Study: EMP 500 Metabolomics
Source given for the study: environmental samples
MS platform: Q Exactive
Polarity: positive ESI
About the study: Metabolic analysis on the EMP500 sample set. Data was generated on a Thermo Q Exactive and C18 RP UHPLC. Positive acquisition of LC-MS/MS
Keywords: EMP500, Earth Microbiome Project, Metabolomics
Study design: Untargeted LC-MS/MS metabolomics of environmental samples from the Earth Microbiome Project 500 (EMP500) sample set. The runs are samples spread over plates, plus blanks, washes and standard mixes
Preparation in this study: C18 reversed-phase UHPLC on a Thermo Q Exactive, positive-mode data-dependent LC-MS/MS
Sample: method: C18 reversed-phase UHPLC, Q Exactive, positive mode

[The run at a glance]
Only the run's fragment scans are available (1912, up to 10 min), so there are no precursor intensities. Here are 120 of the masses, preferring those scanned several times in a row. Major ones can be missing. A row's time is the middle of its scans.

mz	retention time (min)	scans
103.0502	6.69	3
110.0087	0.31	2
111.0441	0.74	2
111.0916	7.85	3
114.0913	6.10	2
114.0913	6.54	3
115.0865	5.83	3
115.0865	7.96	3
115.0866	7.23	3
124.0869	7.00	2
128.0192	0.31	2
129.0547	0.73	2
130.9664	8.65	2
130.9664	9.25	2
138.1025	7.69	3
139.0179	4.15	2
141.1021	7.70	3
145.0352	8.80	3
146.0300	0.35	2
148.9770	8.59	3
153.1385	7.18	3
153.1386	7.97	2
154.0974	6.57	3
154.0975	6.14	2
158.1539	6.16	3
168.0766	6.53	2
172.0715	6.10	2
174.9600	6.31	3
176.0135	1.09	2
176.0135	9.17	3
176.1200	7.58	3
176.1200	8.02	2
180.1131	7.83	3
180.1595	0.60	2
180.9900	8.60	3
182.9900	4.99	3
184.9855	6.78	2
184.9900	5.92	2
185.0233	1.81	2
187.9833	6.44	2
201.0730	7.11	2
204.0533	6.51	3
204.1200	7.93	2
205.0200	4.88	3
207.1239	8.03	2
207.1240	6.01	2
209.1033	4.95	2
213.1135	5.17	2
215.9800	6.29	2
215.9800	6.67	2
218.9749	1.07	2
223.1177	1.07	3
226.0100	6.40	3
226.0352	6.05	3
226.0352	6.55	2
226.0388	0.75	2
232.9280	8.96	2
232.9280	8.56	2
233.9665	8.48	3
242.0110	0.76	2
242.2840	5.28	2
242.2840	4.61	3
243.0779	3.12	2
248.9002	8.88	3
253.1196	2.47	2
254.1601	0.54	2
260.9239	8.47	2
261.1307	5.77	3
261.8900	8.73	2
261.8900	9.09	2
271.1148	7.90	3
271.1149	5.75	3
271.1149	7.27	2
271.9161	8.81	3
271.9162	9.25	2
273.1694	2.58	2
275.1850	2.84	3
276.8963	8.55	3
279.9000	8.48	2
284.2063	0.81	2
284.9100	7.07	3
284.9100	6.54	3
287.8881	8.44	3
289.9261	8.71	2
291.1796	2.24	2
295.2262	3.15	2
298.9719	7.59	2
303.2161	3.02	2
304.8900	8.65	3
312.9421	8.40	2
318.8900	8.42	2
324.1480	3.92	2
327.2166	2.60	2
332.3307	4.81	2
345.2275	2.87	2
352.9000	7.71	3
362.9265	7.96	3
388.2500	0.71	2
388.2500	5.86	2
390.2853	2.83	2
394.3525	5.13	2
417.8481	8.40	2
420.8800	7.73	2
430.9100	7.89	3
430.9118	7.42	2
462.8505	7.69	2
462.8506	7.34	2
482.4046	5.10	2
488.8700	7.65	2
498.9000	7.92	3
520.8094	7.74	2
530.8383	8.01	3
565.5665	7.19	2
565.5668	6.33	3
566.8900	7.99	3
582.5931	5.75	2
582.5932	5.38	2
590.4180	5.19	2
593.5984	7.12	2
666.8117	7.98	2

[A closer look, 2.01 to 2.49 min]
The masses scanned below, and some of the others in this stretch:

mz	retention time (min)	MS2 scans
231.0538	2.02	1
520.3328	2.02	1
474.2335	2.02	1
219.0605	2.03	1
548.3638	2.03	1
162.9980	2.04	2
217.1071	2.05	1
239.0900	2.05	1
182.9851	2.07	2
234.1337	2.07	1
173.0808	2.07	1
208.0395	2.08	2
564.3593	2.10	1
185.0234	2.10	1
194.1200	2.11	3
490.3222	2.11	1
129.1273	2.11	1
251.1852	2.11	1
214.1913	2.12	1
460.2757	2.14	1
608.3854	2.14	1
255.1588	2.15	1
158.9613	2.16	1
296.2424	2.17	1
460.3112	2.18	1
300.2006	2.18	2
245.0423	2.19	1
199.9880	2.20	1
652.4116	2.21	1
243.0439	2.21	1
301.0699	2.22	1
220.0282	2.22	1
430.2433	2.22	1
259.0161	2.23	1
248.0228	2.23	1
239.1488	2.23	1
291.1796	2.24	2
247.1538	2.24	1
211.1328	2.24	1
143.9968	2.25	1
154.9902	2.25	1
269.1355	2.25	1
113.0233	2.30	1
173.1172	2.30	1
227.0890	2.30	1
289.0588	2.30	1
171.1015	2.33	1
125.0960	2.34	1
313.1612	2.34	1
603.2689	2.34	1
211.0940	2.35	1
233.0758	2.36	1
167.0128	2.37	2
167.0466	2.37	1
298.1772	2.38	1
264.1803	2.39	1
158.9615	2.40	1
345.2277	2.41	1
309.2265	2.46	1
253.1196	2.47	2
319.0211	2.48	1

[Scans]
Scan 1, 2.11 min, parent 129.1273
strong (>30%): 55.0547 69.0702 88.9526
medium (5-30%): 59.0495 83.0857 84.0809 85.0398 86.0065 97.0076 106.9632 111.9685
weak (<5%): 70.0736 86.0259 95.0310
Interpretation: Ion C8H17O+, likely [M+H]+ of C8H16O; structure open.
Peak formulas, by exact mass: 83.0857: C6H11+ (C2H6O lost); 69.0702: C5H9+ (C3H8O lost); 59.0495: C3H7O+ (C5H10 lost); 55.0547: C4H7+ (C4H10O lost)

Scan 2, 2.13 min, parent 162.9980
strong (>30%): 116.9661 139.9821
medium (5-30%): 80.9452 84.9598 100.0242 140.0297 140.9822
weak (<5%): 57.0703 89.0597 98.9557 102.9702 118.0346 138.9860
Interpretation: Likely inorganic or metal-containing ion. This scan alone may not settle the call.

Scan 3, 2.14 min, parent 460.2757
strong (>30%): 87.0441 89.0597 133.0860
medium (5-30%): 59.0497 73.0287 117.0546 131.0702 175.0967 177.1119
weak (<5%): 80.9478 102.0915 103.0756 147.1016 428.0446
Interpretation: Ion C19H42NO11+, likely [M+NH4]+ of C19H38O11; structure open.
Peak formulas, by exact mass: 177.1119: C8H17O4+; 175.0967: C8H15O4+; 133.0860: C6H13O3+; 131.0702: C6H11O3+; 117.0546: C5H9O3+; 89.0597: C4H9O2+; 87.0441: C4H7O2+; 73.0287: C3H5O2+; 59.0497: C3H7O+
Structure candidates for C19H38O11 [M+NH4]+, most likely first: 0.48 O=C(O)CCOCCOCCOCCOCCOCCOCCOCCOCCO; 0.13 COC(=O)COCCOCCOCCOCCOCCOCCOCCOCCO; 0.39 not listed

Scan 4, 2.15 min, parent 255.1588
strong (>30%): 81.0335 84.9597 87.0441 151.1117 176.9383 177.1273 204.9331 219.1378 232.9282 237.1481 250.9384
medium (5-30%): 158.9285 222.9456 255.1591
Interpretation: Ion C14H23O4+, likely [M+H]+ of C14H22O4; structure open.
Peak formulas, by exact mass: 255.1591: precursor; 237.1481: C14H21O3+ (H2O lost); 219.1378: C14H19O2+ (2 H2O lost); 177.1273: C12H17O+ (C2H6O3 lost); 151.1117: C10H15O+; 87.0441: C4H7O2+; 81.0335: C5H5O+

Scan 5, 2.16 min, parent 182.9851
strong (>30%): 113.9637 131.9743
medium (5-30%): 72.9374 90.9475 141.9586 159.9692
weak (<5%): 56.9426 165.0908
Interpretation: Likely inorganic or metal-containing ion.

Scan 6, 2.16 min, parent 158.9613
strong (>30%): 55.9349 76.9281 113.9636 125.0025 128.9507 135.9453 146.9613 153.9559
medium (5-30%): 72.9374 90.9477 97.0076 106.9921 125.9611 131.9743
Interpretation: Likely salt cluster ion.

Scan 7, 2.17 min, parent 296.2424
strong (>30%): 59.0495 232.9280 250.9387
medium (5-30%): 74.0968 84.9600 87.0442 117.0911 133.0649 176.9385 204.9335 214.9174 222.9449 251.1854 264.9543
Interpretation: Ion C14H34NO5+, likely [M+NH4]+ of C14H30O5; structure open. Some main peaks are unassigned, so the spectrum may be mixed.

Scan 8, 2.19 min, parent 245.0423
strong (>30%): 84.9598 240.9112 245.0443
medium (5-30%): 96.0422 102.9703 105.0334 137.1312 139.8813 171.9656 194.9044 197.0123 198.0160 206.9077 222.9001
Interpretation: Likely inorganic or metal-containing ion.

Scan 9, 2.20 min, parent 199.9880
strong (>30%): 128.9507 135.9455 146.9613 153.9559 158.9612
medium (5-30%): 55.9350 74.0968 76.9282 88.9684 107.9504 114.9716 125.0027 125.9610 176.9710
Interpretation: Likely inorganic or metal-containing ion.

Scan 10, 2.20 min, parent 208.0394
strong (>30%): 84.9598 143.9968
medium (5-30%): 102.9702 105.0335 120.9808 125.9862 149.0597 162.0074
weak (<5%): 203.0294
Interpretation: Likely calcium adduct ion: CaC7H10N3O2+.

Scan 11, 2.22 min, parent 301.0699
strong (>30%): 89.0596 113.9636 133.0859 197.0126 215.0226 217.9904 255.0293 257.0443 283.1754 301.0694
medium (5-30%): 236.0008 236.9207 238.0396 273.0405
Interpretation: Neutral losses: C2H6O to 255.0293. Small ions: 89.0596 C4H9O2+. Commonly read as 89.0596 (polyethylene glycol unit), though other structures fit.

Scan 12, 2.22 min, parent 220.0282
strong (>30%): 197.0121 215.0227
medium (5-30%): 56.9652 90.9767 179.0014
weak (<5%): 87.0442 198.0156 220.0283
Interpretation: Likely metal adduct ion.

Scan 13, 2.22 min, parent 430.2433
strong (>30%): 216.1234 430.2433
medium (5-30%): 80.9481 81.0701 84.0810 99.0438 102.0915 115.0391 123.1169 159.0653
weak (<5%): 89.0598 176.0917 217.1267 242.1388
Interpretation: Likely COC(=O)CCC(=O)OCCN1C(C)(C)CC(OC(=O)CCC(=O)OC)CC1(C)C (C21H35NO8, [M+H]+). Class: Carboxylic acids and derivatives.
Peak formulas, by exact mass: 430.2433: precursor; 242.1388: C12H20NO4+; 216.1234: C10H18NO4+; 176.0917: C7H14NO4+; 159.0653: C7H11O4+ from *CCOC(=O)CCC(=O)OC; 123.1169: C9H15+; 115.0391: C5H7O3+ from *C(=O)CCC(=O)OC; 102.0915: C5H12NO+; 99.0438: C5H7O2+; 84.0810: C5H10N+ tetrahydropyridinium (piperidine type); 81.0701: C6H9+
Structure candidates for C21H35NO8 [M+H]+, most likely first: 0.78 COC(=O)CCC(=O)OCCN1C(C)(C)CC(OC(=O)CCC(=O)OC)CC1(C)C; 0.22 not listed

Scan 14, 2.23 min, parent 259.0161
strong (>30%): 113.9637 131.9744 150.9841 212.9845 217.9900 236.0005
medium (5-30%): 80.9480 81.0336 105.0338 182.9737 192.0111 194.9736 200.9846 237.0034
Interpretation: Likely inorganic or metal-containing ion.

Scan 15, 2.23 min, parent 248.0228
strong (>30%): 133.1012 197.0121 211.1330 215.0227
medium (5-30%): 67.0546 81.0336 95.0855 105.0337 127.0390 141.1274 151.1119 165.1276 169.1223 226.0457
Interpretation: Small ions: 81.0336 C5H5O+, 67.0546 C5H7+.

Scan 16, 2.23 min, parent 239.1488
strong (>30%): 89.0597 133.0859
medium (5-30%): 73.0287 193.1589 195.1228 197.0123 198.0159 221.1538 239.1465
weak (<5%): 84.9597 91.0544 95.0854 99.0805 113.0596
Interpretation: [M+H]+ of C10H22O6; best candidate, uncertain: pentaethylene glycol, OCCOCCOCCOCCOCCO.
Peak formulas, by exact mass: 239.1465: precursor; 195.1228: C8H19O5+ (C2H4O lost); 133.0859: C6H13O3+; 89.0597: C4H9O2+; 73.0287: C3H5O2+
Structure candidates for C10H22O6 [M+H]+, most likely first: 0.52 pentaethylene glycol, OCCOCCOCCOCCOCCO; 0.04 2-[2-[1-[2-(2-hydroxyethoxy)ethoxy]ethoxy]ethoxy]ethanol, CC(OCCOCCO)OCCOCCO; 0.44 not listed

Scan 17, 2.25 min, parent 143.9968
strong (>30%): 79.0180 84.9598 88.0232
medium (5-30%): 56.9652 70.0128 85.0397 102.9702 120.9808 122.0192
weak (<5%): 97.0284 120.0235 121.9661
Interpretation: Small ions: 79.0180 C5H3O+.

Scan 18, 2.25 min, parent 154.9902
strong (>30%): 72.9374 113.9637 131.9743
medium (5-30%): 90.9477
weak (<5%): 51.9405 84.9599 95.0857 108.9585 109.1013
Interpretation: Likely inorganic or metal-containing ion.

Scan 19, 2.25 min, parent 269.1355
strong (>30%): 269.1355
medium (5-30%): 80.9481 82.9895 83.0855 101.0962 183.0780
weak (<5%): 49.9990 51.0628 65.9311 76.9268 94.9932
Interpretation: Ion C12H22NaO5+, likely [M+Na]+ of C12H22O5; structure open. Another ion of the same compound would help confirm this.
Peak formulas, by exact mass: 269.1355: precursor; 101.0962: C6H13O+; 83.0855: C6H11+

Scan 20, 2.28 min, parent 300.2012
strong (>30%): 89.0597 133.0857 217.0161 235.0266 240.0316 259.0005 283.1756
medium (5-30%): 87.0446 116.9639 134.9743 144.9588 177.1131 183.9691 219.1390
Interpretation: Tentative composition C12H30NO7+. This scan alone may not settle the call. Some main peaks are unassigned, so the spectrum may be mixed.

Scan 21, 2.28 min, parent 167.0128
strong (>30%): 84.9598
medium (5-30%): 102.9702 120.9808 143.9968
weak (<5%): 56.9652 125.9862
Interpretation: Likely calcium adduct ion: CaC5H7N2O2+.

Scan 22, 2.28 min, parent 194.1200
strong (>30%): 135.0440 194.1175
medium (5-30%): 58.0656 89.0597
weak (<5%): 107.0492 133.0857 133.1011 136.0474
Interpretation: Ion C11H16NO2+, likely [M+H]+ of C11H15NO2; structure open.
Peak formulas, by exact mass: 194.1175: precursor; 135.0440: C8H7O2+ (C3H9N lost); 107.0492: C7H7O+ (C4H9NO lost); 58.0656: C3H8N+
Structure candidates for C11H15NO2 [M+H]+, most likely first: 0.20 Butyl 4-aminobenzoate, CCCCOC(=O)c1ccc(N)cc1; 0.04 pentyl pyridine-4-carboxylate, CCCCCOC(=O)c1ccncc1; 0.76 not listed

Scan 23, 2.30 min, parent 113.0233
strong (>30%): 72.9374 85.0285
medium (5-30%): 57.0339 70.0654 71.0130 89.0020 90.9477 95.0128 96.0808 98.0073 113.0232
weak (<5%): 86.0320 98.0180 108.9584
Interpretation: Composition C5H5O3+; not identified further.
Peak formulas, by exact mass: 113.0232: precursor; 95.0128: C5H3O2+ (H2O lost); 85.0285: C4H5O2+ (CO lost); 71.0130: C3H3O2+ (C2H2O lost); 57.0339: C3H5O+ (C2O2 lost)

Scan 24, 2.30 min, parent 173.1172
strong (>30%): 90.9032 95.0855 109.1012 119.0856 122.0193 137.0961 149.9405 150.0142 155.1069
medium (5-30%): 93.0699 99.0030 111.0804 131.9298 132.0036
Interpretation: Ion C9H17O3+, likely [M+H]+ of C9H16O3; structure open.

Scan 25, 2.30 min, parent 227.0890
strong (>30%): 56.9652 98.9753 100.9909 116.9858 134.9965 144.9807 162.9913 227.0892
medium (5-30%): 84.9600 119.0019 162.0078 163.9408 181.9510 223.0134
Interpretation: Composition C9H16NaO5+; not identified further. Another ion of the same compound would help confirm this. Some main peaks are unassigned, so the spectrum may be mixed.

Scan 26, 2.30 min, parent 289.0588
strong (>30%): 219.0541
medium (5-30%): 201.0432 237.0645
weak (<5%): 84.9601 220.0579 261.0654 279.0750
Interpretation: Formula candidates: C8H19O7P2+ 0.09.

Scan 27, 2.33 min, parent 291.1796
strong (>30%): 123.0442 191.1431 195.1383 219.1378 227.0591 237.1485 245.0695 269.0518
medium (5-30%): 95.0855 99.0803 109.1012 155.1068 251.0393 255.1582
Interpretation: Ion C14H27O6+, likely [M+H]+ of C14H26O6; structure open.
Peak formulas, by exact mass: 255.1582: C14H23O4+ (2 H2O lost); 237.1485: C14H21O3+ (3 H2O lost); 219.1378: C14H19O2+; 195.1383: C12H19O2+; 191.1431: C13H19O+; 155.1068: C9H15O2+; 123.0442: C7H7O2+; 109.1012: C8H13+; 99.0803: C6H11O+; 95.0855: C7H11+

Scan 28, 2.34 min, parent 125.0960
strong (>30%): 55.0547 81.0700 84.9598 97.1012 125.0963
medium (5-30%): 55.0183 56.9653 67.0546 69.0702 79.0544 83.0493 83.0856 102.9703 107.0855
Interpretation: Ion C8H13O+, likely [M+H]+ of C8H12O; structure open.
Peak formulas, by exact mass: 125.0963: precursor; 107.0855: C8H11+ (H2O lost); 97.1012: C7H13+ (CO lost); 83.0856: C6H11+ (C2H2O lost); 83.0493: C5H7O+ (C3H6 lost); 81.0700: C6H9+ (C2H4O lost); 79.0544: C6H7+ (C2H6O lost); 69.0702: C5H9+ (C3H4O lost); 67.0546: C5H7+ (C3H6O lost); 55.0547: C4H7+ (C4H6O lost); 55.0183: C3H3O+ (C5H10 lost)

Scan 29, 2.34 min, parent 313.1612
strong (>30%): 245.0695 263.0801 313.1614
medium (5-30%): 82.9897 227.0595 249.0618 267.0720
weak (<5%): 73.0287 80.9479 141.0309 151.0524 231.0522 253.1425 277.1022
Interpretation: Composition C14H26NaO6+; not identified further. Another ion of the same compound would help confirm this. Some main peaks are unassigned, so the spectrum may be mixed.

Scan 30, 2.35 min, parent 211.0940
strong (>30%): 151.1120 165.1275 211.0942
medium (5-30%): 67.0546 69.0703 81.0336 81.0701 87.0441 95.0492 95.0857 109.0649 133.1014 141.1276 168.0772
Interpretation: Composition C9H16NaO4+; not identified further. Another ion of the same compound would help confirm this.

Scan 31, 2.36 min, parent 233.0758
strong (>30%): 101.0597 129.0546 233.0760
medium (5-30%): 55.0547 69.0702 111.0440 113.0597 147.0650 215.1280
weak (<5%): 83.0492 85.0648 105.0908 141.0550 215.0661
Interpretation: Formula candidates: C8H13N2O6+ 0.86. Top candidate: [M+H]+ of C8H12N2O6. Under C8H13N2O6+: assigned product ions: 215.0661 C8H11N2O5+, 147.0650 C6H11O4+, 141.0550 C7H9O3+, 129.0546 C6H9O3+, 113.0597 C6H9O2+, 111.0440 C6H7O2+, 105.0908 C5H13O2+, 101.0597 C5H9O2+, 85.0648 C5H9O+, 83.0492 C5H7O+, 69.0702 C5H9+, 55.0547 C4H7+. Neutral losses: H2O to 215.0661.

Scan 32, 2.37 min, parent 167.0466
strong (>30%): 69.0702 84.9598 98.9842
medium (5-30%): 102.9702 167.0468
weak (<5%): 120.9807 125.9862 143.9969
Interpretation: Tentative composition C10H8NaO+. Another ion of the same compound would help confirm this. Some main peaks are unassigned, so the spectrum may be mixed.

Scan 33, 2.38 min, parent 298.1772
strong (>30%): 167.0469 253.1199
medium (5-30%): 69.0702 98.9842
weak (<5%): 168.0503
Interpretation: Tentative composition C17H25NNaO2+. Another ion of the same compound would help confirm this.
Peak formulas, by exact mass: 253.1199: C15H18NaO2+ (C2H7N lost); 167.0469: C10H8NaO+; 69.0702: C5H9+

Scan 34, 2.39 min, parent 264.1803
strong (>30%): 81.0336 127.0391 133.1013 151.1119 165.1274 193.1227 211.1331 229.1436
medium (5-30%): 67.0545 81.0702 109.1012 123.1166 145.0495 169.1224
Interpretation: Ion C12H26NO5+, likely [M+NH4]+ of C12H22O5; structure open.
Peak formulas, by exact mass: 229.1436: C12H21O4+ (H2O + NH3 lost); 211.1331: C12H19O3+ (2 H2O + NH3 lost); 193.1227: C12H17O2+; 169.1224: C10H17O2+; 165.1274: C11H17O+; 151.1119: C10H15O+; 145.0495: C6H9O4+; 133.1013: C10H13+; 127.0391: C6H7O3+; 123.1166: C9H15+; 109.1012: C8H13+; 81.0702: C6H9+; 81.0336: C5H5O+; 67.0545: C5H7+

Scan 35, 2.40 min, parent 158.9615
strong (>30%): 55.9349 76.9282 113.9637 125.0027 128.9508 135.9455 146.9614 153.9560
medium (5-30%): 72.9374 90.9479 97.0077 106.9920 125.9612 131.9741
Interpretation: Likely salt cluster ion.

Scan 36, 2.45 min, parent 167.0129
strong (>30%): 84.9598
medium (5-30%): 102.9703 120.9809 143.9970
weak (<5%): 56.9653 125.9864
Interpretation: Likely inorganic or metal-containing ion.

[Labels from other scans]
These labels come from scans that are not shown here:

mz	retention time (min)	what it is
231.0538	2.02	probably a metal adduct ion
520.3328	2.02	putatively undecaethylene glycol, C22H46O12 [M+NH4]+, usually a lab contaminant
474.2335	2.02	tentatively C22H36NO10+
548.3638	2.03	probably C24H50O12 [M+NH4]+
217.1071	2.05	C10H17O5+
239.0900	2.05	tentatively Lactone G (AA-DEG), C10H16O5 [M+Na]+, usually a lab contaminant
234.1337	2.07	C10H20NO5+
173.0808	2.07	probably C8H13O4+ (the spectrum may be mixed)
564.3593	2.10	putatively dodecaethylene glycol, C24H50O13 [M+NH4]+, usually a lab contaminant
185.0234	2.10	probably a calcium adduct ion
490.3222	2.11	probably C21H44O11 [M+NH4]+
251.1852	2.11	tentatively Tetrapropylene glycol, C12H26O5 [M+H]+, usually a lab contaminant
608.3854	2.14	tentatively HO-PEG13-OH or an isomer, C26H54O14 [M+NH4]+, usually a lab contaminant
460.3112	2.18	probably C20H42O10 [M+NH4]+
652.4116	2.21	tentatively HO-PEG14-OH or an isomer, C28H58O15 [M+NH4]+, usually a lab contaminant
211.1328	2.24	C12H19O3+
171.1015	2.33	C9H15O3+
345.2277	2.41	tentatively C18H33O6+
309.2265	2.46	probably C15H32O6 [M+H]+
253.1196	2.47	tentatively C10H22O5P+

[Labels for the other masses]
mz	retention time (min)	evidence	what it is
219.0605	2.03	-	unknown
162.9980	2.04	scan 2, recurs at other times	probably an inorganic or metal-containing ion (perhaps background, or a peak's tail)
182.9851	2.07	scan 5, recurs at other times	probably an inorganic or metal-containing ion (perhaps background, or a peak's tail)
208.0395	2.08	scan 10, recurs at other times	probably a calcium adduct ion (perhaps background, or a peak's tail)
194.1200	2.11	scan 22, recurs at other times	probably C11H15NO2 [M+H]+ (perhaps background, or a peak's tail)
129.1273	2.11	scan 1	probably C8H16O [M+H]+
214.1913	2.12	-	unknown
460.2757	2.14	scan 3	probably C19H38O11 [M+NH4]+
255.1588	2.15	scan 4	probably C14H22O4 [M+H]+
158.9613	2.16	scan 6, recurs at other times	probably a salt cluster ion (perhaps background, or a peak's tail)
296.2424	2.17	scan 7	probably C14H30O5 [M+NH4]+ (the spectrum may be mixed)
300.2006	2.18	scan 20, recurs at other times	tentatively C12H30NO7+ (the spectrum may be mixed) (perhaps background, or a peak's tail)
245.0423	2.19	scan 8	probably an inorganic or metal-containing ion
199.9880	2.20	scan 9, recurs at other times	probably an inorganic or metal-containing ion (perhaps background, or a peak's tail)
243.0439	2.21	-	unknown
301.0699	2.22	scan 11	unknown
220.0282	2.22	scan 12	probably a metal adduct ion
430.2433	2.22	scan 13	likely COC(=O)CCC(=O)OCCN1C(C)(C)CC(OC(=O)CCC(=O)OC)CC1(C)C, C21H35NO8 [M+H]+, usually a lab contaminant
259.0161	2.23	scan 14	probably an inorganic or metal-containing ion
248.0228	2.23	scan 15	unknown
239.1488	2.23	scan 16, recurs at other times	tentatively pentaethylene glycol, C10H22O6 [M+H]+, usually a lab contaminant (perhaps background, or a peak's tail)
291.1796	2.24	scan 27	probably C14H26O6 [M+H]+
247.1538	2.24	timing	probably [M+H]+ of the molecule that gives 269.1355 (C12H22O5)
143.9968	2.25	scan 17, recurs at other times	unknown (perhaps background, or a peak's tail)
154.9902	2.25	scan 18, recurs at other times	probably an inorganic or metal-containing ion (perhaps background, or a peak's tail)
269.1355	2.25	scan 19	probably C12H22O5 [M+Na]+
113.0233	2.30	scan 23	C5H5O3+
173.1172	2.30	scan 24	probably C9H16O3 [M+H]+
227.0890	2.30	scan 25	probably C9H16NaO5+ (the spectrum may be mixed)
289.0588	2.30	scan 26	unknown
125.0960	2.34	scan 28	probably C8H12O [M+H]+
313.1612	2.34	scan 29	probably C14H26NaO6+ (the spectrum may be mixed)
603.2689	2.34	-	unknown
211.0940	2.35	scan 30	probably C9H16NaO4+
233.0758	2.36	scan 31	unknown
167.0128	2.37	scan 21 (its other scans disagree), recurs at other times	probably a calcium adduct ion (perhaps background, or a peak's tail)
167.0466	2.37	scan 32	tentatively C10H8NaO+ (the spectrum may be mixed)
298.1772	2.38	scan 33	tentatively C17H25NNaO2+
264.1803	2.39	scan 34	probably C12H22O5 [M+NH4]+
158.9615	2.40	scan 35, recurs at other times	probably a salt cluster ion (perhaps background, or a peak's tail)
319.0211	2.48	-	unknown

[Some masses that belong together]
- At 2.25 min, 2 masses probably come from one molecule, C12H22O5: 269.1355 [M+Na]+ and 247.1538 [M+H]+.